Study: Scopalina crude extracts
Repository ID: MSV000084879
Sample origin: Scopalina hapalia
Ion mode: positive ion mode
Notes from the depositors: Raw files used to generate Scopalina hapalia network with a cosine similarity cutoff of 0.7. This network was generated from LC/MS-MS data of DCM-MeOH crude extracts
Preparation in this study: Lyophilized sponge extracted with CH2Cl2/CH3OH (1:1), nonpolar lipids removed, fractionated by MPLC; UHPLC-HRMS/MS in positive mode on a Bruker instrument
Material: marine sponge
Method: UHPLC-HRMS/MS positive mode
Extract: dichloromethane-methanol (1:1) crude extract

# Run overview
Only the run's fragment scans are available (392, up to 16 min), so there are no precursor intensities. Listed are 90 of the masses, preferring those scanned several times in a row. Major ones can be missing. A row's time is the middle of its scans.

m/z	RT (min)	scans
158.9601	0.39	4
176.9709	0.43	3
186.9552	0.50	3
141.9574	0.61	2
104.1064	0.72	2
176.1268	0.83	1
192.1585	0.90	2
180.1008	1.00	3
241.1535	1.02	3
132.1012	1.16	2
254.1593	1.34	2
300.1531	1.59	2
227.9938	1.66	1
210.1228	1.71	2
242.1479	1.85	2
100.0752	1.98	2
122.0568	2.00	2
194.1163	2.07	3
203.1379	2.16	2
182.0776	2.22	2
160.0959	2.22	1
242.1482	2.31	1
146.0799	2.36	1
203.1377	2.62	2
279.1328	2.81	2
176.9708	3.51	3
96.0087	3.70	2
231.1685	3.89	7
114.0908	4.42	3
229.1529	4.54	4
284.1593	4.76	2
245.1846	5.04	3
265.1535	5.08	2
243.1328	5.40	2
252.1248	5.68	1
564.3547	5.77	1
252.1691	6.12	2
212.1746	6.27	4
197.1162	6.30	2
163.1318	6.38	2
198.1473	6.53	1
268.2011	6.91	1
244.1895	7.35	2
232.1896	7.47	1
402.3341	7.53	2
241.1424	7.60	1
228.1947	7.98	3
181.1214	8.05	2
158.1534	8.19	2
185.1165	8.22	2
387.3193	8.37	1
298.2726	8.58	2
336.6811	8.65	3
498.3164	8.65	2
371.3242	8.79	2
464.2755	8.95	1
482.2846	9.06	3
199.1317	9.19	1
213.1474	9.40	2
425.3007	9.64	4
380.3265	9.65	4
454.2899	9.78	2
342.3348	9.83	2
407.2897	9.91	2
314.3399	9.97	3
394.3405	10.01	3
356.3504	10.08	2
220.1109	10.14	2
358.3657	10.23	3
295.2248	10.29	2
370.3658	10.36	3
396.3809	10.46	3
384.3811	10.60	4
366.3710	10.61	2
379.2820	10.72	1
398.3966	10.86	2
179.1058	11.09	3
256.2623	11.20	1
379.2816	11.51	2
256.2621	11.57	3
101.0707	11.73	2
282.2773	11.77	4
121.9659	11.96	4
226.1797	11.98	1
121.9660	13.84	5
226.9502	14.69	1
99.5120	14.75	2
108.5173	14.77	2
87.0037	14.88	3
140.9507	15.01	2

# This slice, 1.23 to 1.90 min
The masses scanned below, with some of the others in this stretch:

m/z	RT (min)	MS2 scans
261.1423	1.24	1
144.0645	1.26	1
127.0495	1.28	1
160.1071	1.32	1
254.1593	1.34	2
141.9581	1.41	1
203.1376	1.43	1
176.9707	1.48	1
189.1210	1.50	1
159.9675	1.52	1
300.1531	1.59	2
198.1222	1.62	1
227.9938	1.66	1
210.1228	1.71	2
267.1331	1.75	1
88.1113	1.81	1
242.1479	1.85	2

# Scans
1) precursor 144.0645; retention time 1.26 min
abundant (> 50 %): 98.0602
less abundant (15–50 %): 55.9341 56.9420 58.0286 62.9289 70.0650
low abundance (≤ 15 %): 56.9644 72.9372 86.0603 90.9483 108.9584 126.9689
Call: Likely formula C6H9NO3 ([M+H]+, ion C6H10NO3+). Estimated probability 0.78.
Peak assignments: 98.0602 = C5H8NO+ (loss of CH2O2); 86.0603 = C4H8NO+ (loss of C2H2O2); 70.0650 = C4H8N+ (loss of C2H2O3); 58.0286 = C2H4NO+ (loss of C4H6O2)

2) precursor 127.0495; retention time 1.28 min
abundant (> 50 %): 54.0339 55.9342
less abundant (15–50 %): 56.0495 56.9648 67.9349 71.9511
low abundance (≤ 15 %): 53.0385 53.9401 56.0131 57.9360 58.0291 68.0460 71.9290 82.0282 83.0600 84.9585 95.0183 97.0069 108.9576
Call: Likely formula C5H6N2O2 ([M+H]+, ion C5H7N2O2+). Some main peaks are unassigned, so the spectrum may be mixed.

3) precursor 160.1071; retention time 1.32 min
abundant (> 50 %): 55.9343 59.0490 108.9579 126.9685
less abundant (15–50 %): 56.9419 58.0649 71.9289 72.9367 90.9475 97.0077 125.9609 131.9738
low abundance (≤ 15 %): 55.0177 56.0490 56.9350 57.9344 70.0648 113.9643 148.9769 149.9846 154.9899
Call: Ion formula probably C6H14N3O2+. Some main peaks are unassigned, so the spectrum may be mixed.

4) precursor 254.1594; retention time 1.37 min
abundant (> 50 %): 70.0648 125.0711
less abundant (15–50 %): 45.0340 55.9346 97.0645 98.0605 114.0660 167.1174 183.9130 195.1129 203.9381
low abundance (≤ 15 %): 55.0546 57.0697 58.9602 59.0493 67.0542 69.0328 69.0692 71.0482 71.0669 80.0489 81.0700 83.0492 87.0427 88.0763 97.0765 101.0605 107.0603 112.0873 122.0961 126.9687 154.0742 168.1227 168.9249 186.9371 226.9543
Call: Ion formula probably C11H20N5O2+. Estimated probability 0.61.
Peak assignments: 195.1129 = C10H15N2O2+ (loss of CH5N3); 167.1174 = C9H15N2O+ (loss of C2H5N3O); 125.0711 = C6H9N2O+; 122.0961 = C8H12N+; 114.0660 = C4H8N3O+; 112.0873 = C5H10N3+; 107.0603 = C6H7N2+; 101.0605 = C5H9O2+; 98.0605 = C5H8NO+; 97.0765 = C5H9N2+; 97.0645 = C6H9O+; 88.0763 = C4H10NO+; 83.0492 = C5H7O+; 81.0700 = C6H9+; 80.0489 = C5H6N+; 70.0648 = C4H8N+; 69.0692 = C5H9+; 69.0328 = C4H5O+; 67.0542 = C5H7+; 59.0493 = C3H7O+; 57.0697 = C4H9+; 55.0546 = C4H7+; 45.0340 = C2H5O+
Possible structures for C11H19N5O2 [M+H]+ (probability): Verpacamide A, NC(N)=NCCCC1NC(=O)C2CCCN2C1=O (38%); other (62%)

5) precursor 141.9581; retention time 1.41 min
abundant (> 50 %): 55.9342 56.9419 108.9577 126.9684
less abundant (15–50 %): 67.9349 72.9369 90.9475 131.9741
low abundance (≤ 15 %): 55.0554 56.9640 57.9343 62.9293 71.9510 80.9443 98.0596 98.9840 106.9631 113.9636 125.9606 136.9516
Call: Likely inorganic or metal-containing ion. Estimated probability 0.80.

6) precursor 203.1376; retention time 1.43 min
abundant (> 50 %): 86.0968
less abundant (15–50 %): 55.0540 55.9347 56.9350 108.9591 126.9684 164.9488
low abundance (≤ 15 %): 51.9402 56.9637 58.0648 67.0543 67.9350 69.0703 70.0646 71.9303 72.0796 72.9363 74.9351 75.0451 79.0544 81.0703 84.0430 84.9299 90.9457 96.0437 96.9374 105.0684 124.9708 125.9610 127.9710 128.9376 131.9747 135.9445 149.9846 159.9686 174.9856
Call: Likely formula C9H18N2O3 ([M+H]+, ion C9H19N2O3+). Some main peaks are unassigned, so the spectrum may be mixed.

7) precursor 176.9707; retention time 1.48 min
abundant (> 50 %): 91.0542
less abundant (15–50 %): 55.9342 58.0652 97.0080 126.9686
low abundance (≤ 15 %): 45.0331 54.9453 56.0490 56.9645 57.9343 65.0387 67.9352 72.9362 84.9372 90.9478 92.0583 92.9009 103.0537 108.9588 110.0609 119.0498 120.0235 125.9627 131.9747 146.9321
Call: Unassigned.

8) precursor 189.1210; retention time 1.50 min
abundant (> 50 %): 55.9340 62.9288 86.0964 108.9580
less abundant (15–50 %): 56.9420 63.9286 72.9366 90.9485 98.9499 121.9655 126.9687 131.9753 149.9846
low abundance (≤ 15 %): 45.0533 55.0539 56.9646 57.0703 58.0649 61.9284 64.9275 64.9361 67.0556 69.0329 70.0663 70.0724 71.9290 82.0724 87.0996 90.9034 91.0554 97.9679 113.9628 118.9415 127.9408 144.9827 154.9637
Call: Not annotated.

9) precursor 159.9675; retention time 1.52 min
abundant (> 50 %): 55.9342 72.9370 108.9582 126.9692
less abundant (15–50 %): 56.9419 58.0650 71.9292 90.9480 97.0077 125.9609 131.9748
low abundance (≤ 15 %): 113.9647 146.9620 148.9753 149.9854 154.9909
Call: Likely inorganic or metal-containing ion. Estimated probability 0.80.

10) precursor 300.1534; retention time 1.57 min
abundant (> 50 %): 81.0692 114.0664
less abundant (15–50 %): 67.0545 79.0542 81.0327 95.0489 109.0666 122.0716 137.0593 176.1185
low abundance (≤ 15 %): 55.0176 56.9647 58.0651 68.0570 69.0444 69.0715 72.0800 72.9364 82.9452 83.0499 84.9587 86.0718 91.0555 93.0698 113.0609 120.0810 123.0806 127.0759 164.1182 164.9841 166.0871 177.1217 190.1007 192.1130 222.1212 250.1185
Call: Ion formula probably C13H22N3O5+. This ion alone may not settle the call. Estimated probability 0.58.
Peak assignments: 250.1185 = C12H16N3O3+; 192.1130 = C10H14N3O+; 176.1185 = C10H14N3+; 166.0871 = C9H12NO2+; 164.1182 = C9H14N3+; 137.0593 = C8H9O2+; 127.0759 = C7H11O2+; 123.0806 = C8H11O+; 122.0716 = C6H8N3+; 120.0810 = C8H10N+; 114.0664 = C4H8N3O+; 95.0489 = C6H7O+; 93.0698 = C7H9+; 86.0718 = C3H8N3+; 83.0499 = C5H7O+; 81.0692 = C6H9+; 79.0542 = C6H7+; 72.0800 = C4H10N+; 69.0444 = C3H5N2+; 67.0545 = C5H7+; 58.0651 = C3H8N+; 55.0176 = C3H3O+

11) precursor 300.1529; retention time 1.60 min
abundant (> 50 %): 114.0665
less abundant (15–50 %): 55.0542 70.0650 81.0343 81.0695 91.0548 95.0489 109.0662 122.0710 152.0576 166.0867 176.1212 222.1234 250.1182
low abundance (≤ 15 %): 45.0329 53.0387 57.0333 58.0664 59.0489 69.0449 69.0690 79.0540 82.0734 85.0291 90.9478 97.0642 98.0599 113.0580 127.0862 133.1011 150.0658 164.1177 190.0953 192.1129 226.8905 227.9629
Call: Ion formula probably C13H22N3O5+. This ion alone may not settle the call. Estimated probability 0.55.
Peak assignments: 250.1182 = C12H16N3O3+; 222.1234 = C11H16N3O2+ (loss of C2H6O3); 192.1129 = C10H14N3O+; 166.0867 = C9H12NO2+; 164.1177 = C9H14N3+; 152.0576 = C7H8N2O2+•; 150.0658 = C7H8N3O+; 133.1011 = C10H13+; 127.0862 = C6H11N2O+; 122.0710 = C6H8N3+; 114.0665 = C4H8N3O+; 98.0599 = C5H8NO+; 97.0642 = C6H9O+; 95.0489 = C6H7O+; 91.0548 = C7H7+; 85.0291 = C4H5O2+; 81.0695 = C6H9+; 81.0343 = C5H5O+; 79.0540 = C6H7+; 70.0650 = C4H8N+; 69.0690 = C5H9+; 69.0449 = C3H5N2+; 59.0489 = C3H7O+; 57.0333 = C3H5O+; 55.0542 = C4H7+; 53.0387 = C4H5+; 45.0329 = C2H5O+

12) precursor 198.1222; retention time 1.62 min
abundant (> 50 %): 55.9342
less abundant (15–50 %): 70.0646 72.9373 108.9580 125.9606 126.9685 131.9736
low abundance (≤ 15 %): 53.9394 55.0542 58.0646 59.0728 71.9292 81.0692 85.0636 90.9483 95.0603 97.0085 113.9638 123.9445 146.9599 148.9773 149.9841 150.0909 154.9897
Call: By mass alone: 95.0603 C5H7N2+, 70.0646 C4H8N+, 58.0646 C3H8N+, 55.0542 C4H7+. Often a marker: 70.0646 (proline immonium); isomers are possible.

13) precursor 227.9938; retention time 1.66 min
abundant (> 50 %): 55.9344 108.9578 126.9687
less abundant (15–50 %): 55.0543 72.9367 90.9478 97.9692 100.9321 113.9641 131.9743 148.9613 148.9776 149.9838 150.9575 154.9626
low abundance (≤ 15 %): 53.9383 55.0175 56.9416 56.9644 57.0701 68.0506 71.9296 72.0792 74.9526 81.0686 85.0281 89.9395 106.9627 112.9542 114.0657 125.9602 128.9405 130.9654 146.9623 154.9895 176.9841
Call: Likely inorganic or metal-containing ion. Estimated probability 0.65.

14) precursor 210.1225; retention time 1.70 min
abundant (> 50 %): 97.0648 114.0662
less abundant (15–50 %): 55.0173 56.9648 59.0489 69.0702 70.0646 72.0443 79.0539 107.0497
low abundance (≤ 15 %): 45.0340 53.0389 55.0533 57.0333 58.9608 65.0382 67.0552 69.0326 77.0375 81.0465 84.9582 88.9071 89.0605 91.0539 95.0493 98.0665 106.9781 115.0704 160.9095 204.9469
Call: Ion formula probably C10H16N3O2+. Estimated probability 0.51.
Peak assignments: 114.0662 = C4H8N3O+ (loss of C6H8O); 107.0497 = C7H7O+; 97.0648 = C6H9O+; 95.0493 = C6H7O+; 91.0539 = C7H7+; 79.0539 = C6H7+; 72.0443 = C3H6NO+; 70.0646 = C4H8N+; 69.0702 = C5H9+; 67.0552 = C5H7+; 65.0382 = C5H5+; 59.0489 = C3H7O+; 57.0333 = C3H5O+; 55.0173 = C3H3O+; 53.0389 = C4H5+; 45.0340 = C2H5O+

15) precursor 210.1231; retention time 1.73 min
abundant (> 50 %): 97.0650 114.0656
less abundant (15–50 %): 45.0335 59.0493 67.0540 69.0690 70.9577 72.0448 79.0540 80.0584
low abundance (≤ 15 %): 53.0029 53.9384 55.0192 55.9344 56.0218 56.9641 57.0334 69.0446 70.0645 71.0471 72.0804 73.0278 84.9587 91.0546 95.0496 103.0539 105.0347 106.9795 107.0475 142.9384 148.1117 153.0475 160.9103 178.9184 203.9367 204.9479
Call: Ion formula probably C10H16N3O2+. Estimated probability 0.51.
Peak assignments: 114.0656 = C4H8N3O+ (loss of C6H8O); 107.0475 = C5H5N3+•; 103.0539 = C8H7+; 97.0650 = C6H9O+; 95.0496 = C6H7O+; 91.0546 = C7H7+; 79.0540 = C6H7+; 73.0278 = C3H5O2+; 72.0804 = C4H10N+; 72.0448 = C3H6NO+; 70.0645 = C4H8N+; 69.0690 = C5H9+; 69.0446 = C3H5N2+; 67.0540 = C5H7+; 59.0493 = C3H7O+; 57.0334 = C3H5O+; 53.0029 = C3HO+; 45.0335 = C2H5O+

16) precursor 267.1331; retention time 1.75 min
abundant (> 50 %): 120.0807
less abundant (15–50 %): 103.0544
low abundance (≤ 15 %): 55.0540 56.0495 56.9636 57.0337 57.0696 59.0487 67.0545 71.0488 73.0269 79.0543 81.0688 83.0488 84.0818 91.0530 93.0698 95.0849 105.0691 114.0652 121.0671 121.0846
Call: Ion formula probably C13H19N2O4+. Estimated probability 0.59. Likely class: Carboxylic acids and derivatives.
Peak assignments: 120.0807 = C8H10N+; 105.0691 = C8H9+; 103.0544 = C8H7+; 95.0849 = C7H11+; 93.0698 = C7H9+; 84.0818 = C5H10N+; 83.0488 = C5H7O+; 79.0543 = C6H7+; 71.0488 = C4H7O+; 67.0545 = C5H7+; 59.0487 = C3H7O+; 57.0696 = C4H9+; 57.0337 = C3H5O+; 56.0495 = C3H6N+; 55.0540 = C4H7+

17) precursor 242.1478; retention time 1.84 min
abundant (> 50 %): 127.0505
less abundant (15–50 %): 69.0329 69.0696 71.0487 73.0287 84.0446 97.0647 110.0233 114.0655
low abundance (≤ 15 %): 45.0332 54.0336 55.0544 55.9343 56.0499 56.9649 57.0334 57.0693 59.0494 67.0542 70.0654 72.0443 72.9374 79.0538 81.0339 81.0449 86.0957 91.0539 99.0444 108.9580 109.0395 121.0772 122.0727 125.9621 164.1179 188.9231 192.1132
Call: By mass alone: 164.1179 C9H14N3+, 110.0233 C5H4NO2+, 109.0395 C5H5N2O+, 91.0539 C7H7+, 79.0538 C6H7+, 73.0287 C3H5O2+, 72.0443 C3H6NO+, 70.0654 C4H8N+, 69.0696 C5H9+, 59.0494 C3H7O+, 57.0693 C4H9+, 57.0334 C3H5O+, 56.0499 C3H6N+, 55.0544 C4H7+, 54.0336 C3H4N+, 45.0332 C2H5O+.

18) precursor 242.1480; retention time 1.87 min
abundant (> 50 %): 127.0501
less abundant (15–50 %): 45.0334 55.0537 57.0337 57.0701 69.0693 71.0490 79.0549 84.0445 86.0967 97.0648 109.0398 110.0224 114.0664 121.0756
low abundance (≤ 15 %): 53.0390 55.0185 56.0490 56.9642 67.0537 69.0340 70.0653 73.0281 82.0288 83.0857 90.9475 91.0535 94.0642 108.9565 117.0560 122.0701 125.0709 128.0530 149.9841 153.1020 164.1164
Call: By mass alone: 127.0501 C5H7N2O2+, 121.0756 C7H9N2+, 97.0648 C6H9O+, 86.0967 C5H12N+, 83.0857 C6H11+, 82.0288 C4H4NO+, 73.0281 C3H5O2+, 70.0653 C4H8N+, 69.0693 C5H9+, 67.0537 C5H7+, 57.0701 C4H9+, 57.0337 C3H5O+, 56.0490 C3H6N+, 55.0537 C4H7+, 45.0334 C2H5O+. Often a marker: 86.0967 (leucine or isoleucine immonium); isomers are possible.

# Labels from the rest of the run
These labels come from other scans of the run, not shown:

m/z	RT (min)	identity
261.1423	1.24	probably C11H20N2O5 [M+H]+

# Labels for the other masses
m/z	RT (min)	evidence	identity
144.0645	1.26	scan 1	probably C6H9NO3 [M+H]+
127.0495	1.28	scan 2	probably C5H6N2O2 [M+H]+ (the spectrum may be mixed)
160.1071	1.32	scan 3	tentatively C6H14N3O2+ (the spectrum may be mixed)
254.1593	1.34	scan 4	tentatively C11H20N5O2+
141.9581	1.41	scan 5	probably an inorganic or metal-containing ion
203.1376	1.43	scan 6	probably C9H18N2O3 [M+H]+ (the spectrum may be mixed)
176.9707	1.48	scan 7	not assigned
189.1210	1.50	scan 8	not assigned
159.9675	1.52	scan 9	probably an inorganic or metal-containing ion
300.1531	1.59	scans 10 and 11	tentatively C13H22N3O5+
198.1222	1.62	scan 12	not assigned
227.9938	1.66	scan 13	probably an inorganic or metal-containing ion
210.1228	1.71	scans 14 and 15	tentatively C10H16N3O2+
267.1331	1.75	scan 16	tentatively C13H19N2O4+
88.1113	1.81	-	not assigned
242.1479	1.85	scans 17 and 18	not assigned